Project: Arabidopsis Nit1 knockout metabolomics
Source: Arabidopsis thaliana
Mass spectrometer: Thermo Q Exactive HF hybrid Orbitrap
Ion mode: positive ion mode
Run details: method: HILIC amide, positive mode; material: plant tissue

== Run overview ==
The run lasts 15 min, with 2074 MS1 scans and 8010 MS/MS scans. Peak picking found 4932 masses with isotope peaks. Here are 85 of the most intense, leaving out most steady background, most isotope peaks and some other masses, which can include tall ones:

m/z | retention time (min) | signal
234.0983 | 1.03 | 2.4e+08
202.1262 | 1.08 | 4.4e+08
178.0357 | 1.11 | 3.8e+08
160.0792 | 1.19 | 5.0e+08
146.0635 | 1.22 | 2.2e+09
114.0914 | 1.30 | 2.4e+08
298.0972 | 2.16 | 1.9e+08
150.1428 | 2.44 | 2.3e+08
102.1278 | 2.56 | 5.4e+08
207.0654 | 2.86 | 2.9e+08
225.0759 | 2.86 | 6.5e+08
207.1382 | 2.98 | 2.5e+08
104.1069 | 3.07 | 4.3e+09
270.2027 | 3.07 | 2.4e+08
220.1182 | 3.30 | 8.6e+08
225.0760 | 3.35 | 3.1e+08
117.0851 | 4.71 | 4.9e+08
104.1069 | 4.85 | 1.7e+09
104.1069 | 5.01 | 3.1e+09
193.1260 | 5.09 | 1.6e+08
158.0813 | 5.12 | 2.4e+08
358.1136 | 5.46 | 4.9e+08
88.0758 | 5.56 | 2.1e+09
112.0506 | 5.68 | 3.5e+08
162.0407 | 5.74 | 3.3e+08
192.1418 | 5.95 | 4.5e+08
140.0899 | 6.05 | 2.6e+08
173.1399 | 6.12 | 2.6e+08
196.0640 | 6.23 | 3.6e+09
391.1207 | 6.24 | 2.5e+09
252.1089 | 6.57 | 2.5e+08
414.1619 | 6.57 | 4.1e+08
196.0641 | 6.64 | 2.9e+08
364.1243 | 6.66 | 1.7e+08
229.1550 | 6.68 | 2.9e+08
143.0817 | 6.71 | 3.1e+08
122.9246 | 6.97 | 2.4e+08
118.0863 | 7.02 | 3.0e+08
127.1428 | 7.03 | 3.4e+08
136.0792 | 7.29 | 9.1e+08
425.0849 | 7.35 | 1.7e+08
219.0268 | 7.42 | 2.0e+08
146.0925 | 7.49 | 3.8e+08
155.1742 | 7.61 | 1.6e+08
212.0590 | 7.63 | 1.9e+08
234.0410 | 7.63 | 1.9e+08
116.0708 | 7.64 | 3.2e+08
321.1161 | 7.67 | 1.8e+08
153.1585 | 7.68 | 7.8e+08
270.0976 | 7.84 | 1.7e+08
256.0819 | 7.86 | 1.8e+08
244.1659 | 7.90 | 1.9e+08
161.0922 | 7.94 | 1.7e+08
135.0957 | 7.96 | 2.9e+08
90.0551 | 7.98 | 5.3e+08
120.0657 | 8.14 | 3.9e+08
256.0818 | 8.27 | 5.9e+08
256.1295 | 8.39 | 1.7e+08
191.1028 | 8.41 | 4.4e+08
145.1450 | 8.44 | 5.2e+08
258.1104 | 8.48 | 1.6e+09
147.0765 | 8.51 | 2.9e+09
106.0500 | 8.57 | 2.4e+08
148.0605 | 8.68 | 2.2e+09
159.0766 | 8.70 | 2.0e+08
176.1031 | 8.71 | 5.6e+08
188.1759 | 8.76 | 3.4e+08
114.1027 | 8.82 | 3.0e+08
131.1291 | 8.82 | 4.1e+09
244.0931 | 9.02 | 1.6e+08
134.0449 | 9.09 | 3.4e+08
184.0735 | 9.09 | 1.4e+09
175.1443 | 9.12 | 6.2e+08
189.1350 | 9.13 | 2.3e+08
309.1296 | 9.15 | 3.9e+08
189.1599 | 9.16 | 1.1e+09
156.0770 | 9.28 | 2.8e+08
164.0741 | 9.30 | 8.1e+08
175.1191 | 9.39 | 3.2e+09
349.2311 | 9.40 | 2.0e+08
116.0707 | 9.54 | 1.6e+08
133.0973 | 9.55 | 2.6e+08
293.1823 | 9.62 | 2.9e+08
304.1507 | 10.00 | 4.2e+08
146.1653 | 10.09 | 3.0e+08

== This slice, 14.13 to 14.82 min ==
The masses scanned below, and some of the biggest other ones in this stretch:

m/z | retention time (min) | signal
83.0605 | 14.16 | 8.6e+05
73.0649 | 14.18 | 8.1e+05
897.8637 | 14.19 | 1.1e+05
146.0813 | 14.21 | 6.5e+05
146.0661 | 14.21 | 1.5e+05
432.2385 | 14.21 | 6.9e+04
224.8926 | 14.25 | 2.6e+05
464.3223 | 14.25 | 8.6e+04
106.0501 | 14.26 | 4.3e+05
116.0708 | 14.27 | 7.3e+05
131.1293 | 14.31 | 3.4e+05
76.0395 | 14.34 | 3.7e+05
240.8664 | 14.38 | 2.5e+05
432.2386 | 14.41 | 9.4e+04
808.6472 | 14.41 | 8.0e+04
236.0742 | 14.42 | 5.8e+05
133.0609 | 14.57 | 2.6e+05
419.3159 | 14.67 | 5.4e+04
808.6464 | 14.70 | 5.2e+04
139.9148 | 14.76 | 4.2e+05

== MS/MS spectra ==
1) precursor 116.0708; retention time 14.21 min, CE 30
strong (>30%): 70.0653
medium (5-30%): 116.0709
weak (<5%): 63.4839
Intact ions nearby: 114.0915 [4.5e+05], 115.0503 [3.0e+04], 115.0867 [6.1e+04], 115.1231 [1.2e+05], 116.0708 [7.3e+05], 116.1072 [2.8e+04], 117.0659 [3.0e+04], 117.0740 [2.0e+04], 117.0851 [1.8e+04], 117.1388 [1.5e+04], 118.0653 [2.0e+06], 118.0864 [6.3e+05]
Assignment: C5H10NO2+; most likely C5H9NO2 as [M+H]+. No structure assigned. Class: Carboxylic acids and derivatives. This scan alone may not settle the call.
Peak formulas, by exact mass:
  70.0653 = C4H8N+ (CH2O2 lost)
  116.0709 = C5H10NO2+ precursor
Possible structures for C5H9NO2 [M+H]+ (probability):
  0.32 Proline, O=C(O)C1CCCN1
  0.68 not listed

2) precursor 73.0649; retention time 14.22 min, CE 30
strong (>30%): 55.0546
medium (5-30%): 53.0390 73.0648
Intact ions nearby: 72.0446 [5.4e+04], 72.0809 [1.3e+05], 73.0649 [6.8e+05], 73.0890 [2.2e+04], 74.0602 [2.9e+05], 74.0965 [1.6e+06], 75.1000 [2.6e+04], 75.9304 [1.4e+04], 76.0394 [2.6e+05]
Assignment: C4H9O+; most likely C4H8O as [M+H]+. No structure assigned.
Peak formulas, by exact mass:
  55.0546 = C4H7+ (H2O lost)
  73.0648 = C4H9O+ precursor
Possible structures for C4H8O [M+H]+ (probability):
  0.34 Butanone, CCC(C)=O
  0.16 2-methylpropanal, CC(C)C=O
  0.05 Butanal, CCCC=O
  0.45 not listed

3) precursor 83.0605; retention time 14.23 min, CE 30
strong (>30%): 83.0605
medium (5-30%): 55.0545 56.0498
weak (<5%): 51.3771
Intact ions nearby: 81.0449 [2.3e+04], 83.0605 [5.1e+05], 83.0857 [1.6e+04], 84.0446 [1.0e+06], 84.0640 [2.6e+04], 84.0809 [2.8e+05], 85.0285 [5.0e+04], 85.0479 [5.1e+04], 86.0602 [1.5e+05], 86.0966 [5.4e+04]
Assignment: C4H7N2+; most likely C4H6N2 as [M+H]+. No structure assigned.
Peak formulas, by exact mass:
  56.0498 = C3H6N+ (HCN lost)
  83.0605 = C4H7N2+ precursor
Possible structures for C4H6N2 [M+H]+ (probability):
  0.10 Fomepizole, Cc1cn[nH]c1
  0.05 4-methylimidazole, Cc1cnc[nH]1
  0.04 N-methylpyrazole, Cn1cccn1
  0.03 5-methyl-1H-pyrazole, Cc1ccn[nH]1
  0.03 1-Methylimidazole, Cn1ccnc1
  0.75 not listed

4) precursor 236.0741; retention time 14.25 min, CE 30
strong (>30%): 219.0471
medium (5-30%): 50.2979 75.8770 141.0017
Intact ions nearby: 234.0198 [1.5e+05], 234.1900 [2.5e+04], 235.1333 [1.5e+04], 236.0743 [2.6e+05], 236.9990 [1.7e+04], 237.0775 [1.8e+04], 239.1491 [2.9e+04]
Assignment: Ion formula probably C12H14NO2S+.
Peak formulas, by exact mass:
  219.0471 = C12H11O2S+ (NH3 lost)

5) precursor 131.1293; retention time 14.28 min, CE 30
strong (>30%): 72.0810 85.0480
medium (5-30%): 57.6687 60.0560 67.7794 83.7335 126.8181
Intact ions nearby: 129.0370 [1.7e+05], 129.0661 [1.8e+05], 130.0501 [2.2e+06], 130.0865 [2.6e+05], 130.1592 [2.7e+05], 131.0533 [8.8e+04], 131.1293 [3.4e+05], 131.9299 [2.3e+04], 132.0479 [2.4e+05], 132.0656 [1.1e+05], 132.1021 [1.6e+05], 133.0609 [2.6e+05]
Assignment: Tentatively Agmatine, N=C(N)NCCCCN (C5H14N4, [M+H]+). Much of the strong signal is not assigned to this ion.

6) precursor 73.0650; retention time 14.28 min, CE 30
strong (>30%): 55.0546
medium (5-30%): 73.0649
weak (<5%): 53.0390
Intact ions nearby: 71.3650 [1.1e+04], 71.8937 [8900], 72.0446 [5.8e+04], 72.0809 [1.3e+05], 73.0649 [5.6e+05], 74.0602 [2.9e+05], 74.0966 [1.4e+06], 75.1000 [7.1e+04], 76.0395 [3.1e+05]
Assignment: Ion formula C4H9O+; adduct and structure open.
Peak formulas, by exact mass:
  55.0546 = C4H7+ (H2O lost)
  73.0649 = C4H9O+ precursor
Possible structures for C4H8O [M+H]+ (probability):
  0.14 2-methylpropanal, CC(C)C=O
  0.13 Butanone, CCC(C)=O
  0.03 Butanal, CCCC=O
  0.70 not listed

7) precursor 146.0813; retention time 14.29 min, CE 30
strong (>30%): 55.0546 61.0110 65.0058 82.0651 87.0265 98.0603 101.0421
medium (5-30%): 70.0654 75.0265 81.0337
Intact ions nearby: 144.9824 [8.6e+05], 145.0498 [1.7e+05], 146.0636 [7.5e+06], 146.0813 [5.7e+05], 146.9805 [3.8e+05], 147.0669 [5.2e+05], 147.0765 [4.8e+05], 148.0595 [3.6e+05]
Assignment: [M+H]+ of C6H11NO3; a weak lead is N-Isobutyrylglycine, CC(C)C(=O)NCC(=O)O or something close to it. The spectrum may be mixed.

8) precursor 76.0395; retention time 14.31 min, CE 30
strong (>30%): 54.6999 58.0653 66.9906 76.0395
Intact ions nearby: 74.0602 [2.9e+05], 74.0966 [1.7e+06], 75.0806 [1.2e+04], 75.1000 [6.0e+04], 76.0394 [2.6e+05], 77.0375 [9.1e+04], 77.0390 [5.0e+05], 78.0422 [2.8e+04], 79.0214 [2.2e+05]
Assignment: Ion formula probably C2H6NO2+. This scan alone may not settle the call. Much of the strong signal is not assigned to this ion.

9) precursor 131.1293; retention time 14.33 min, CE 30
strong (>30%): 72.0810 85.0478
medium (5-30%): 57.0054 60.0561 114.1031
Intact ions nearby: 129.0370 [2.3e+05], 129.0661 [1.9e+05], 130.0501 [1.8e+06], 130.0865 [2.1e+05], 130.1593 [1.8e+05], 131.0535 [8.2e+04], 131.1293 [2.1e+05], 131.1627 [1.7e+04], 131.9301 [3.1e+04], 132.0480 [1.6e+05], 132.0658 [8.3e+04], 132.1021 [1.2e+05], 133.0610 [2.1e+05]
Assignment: Tentatively Agmatine, N=C(N)NCCCCN (C5H14N4, [M+H]+). Class: Organonitrogen compounds.
Peak formulas, by exact mass:
  72.0810 = C4H10N+ (CH5N3 lost)
  114.1031 = C5H12N3+ (NH3 lost)
Possible structures for C5H14N4 [M+H]+ (probability):
  0.69 Agmatine, N=C(N)NCCCCN
  0.31 not listed

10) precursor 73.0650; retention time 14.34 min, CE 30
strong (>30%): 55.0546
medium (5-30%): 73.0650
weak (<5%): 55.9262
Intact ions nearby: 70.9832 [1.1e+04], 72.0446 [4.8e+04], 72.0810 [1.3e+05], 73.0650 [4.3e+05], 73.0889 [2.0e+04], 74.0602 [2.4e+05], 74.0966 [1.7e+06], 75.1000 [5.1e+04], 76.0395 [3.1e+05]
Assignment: Ion formula C4H9O+; adduct and structure open.
Peak formulas, by exact mass:
  55.0546 = C4H7+ (H2O lost)
  73.0650 = C4H9O+ precursor
Possible structures for C4H8O [M+H]+ (probability):
  0.14 2-methylpropanal, CC(C)C=O
  0.08 Butanone, CCC(C)=O
  0.04 Butanal, CCCC=O
  0.74 not listed

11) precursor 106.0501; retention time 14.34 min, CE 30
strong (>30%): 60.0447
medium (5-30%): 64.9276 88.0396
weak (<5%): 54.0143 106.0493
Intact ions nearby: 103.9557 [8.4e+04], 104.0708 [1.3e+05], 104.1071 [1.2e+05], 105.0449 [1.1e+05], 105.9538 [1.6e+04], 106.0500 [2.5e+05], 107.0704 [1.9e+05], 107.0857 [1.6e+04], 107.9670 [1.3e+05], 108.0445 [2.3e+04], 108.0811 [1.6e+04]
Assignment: Tentatively SERINE, NC(CO)C(=O)O (C3H7NO3, [M+H]+). Class: Carboxylic acids and derivatives.
Peak formulas, by exact mass:
  60.0447 = C2H6NO+ (CH2O2 lost)
  88.0396 = C3H6NO2+ (H2O lost)
  106.0493 = C3H8NO3+ precursor
Possible structures for C3H7NO3 [M+H]+ (probability):
  0.62 SERINE, NC(CO)C(=O)O
  0.38 not listed

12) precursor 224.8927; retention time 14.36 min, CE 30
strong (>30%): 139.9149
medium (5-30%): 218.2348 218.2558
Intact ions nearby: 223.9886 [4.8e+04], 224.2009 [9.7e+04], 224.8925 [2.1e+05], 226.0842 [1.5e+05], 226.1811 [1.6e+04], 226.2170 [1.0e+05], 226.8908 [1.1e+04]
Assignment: Reads as salt cluster ion (N2O6NaK2+). This scan alone may not settle the call.

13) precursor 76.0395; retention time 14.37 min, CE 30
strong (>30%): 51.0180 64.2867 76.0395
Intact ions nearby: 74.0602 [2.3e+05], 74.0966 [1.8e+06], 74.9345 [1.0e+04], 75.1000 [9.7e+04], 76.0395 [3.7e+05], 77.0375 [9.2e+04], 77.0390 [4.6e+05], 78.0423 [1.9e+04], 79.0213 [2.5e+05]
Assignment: Ion formula probably C2H6NO2+. This scan alone may not settle the call. Much of the strong signal is not assigned to this ion.

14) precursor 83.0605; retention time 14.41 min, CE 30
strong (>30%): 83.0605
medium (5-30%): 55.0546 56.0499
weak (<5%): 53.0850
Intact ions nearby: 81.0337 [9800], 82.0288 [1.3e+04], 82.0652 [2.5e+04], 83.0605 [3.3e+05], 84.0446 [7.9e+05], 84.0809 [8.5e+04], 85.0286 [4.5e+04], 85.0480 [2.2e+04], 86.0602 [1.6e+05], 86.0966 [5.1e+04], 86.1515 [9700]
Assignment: C4H7N2+; most likely C4H6N2 as [M+H]+. No structure assigned.

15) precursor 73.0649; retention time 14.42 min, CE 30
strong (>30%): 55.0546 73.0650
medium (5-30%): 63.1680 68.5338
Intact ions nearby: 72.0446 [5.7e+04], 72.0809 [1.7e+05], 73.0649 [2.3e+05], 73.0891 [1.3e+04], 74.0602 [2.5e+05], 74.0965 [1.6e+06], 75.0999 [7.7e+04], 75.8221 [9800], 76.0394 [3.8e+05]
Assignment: Ion formula C4H9O+; adduct and structure open. This scan alone may not settle the call.
Peak formulas, by exact mass:
  55.0546 = C4H7+ (H2O lost)
  73.0650 = C4H9O+ precursor
Possible structures for C4H8O [M+H]+ (probability):
  0.13 2-methylpropanal, CC(C)C=O
  0.07 Butanone, CCC(C)=O
  0.04 Butanal, CCCC=O
  0.76 not listed

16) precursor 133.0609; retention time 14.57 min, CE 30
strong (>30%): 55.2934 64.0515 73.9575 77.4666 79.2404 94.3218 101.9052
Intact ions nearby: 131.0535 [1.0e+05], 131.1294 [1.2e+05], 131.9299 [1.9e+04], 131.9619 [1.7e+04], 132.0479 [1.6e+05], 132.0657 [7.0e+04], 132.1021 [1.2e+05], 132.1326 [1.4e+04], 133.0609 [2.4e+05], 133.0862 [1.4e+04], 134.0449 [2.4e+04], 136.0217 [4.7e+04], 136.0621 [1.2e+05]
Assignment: Ion formula probably C4H9N2O3+. Much of the strong signal is not assigned to this ion.

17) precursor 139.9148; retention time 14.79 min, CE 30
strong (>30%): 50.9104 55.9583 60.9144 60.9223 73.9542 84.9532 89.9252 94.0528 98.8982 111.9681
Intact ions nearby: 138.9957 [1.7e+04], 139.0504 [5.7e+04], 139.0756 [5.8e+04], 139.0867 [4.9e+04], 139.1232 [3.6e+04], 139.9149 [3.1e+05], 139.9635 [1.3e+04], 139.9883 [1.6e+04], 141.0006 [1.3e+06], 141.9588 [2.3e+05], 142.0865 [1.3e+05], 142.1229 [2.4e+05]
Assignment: Reads as inorganic or metal-containing ion.

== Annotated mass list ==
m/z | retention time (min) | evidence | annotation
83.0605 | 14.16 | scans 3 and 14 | probably C4H6N2 [M+H]+
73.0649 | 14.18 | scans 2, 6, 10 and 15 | probably C4H8O [M+H]+
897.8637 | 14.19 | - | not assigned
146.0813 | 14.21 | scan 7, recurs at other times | tentatively N-Isobutyrylglycine or an isomer, C6H11NO3 [M+H]+ (the spectrum may be mixed) (perhaps background, or a peak's tail)
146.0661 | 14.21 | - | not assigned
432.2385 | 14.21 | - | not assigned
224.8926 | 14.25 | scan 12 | probably a salt cluster ion
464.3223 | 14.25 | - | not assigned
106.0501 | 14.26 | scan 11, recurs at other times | tentatively SERINE, C3H7NO3 [M+H]+ (perhaps background, or a peak's tail)
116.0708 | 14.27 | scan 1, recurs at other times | probably C5H9NO2 [M+H]+ (perhaps background, or a peak's tail)
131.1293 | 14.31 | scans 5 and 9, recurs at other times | tentatively Agmatine, C5H14N4 [M+H]+ (the spectrum may be mixed) (perhaps background, or a peak's tail)
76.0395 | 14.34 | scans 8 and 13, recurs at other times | tentatively C2H6NO2+ (the spectrum may be mixed) (perhaps background, or a peak's tail)
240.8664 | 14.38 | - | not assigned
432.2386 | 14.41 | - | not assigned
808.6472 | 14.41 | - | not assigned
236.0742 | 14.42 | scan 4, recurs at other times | tentatively C12H14NO2S+ (perhaps background, or a peak's tail)
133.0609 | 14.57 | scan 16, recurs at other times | tentatively C4H9N2O3+ (the spectrum may be mixed) (perhaps background, or a peak's tail)
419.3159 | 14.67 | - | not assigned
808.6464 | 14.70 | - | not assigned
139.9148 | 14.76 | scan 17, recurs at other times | probably an inorganic or metal-containing ion (perhaps background, or a peak's tail)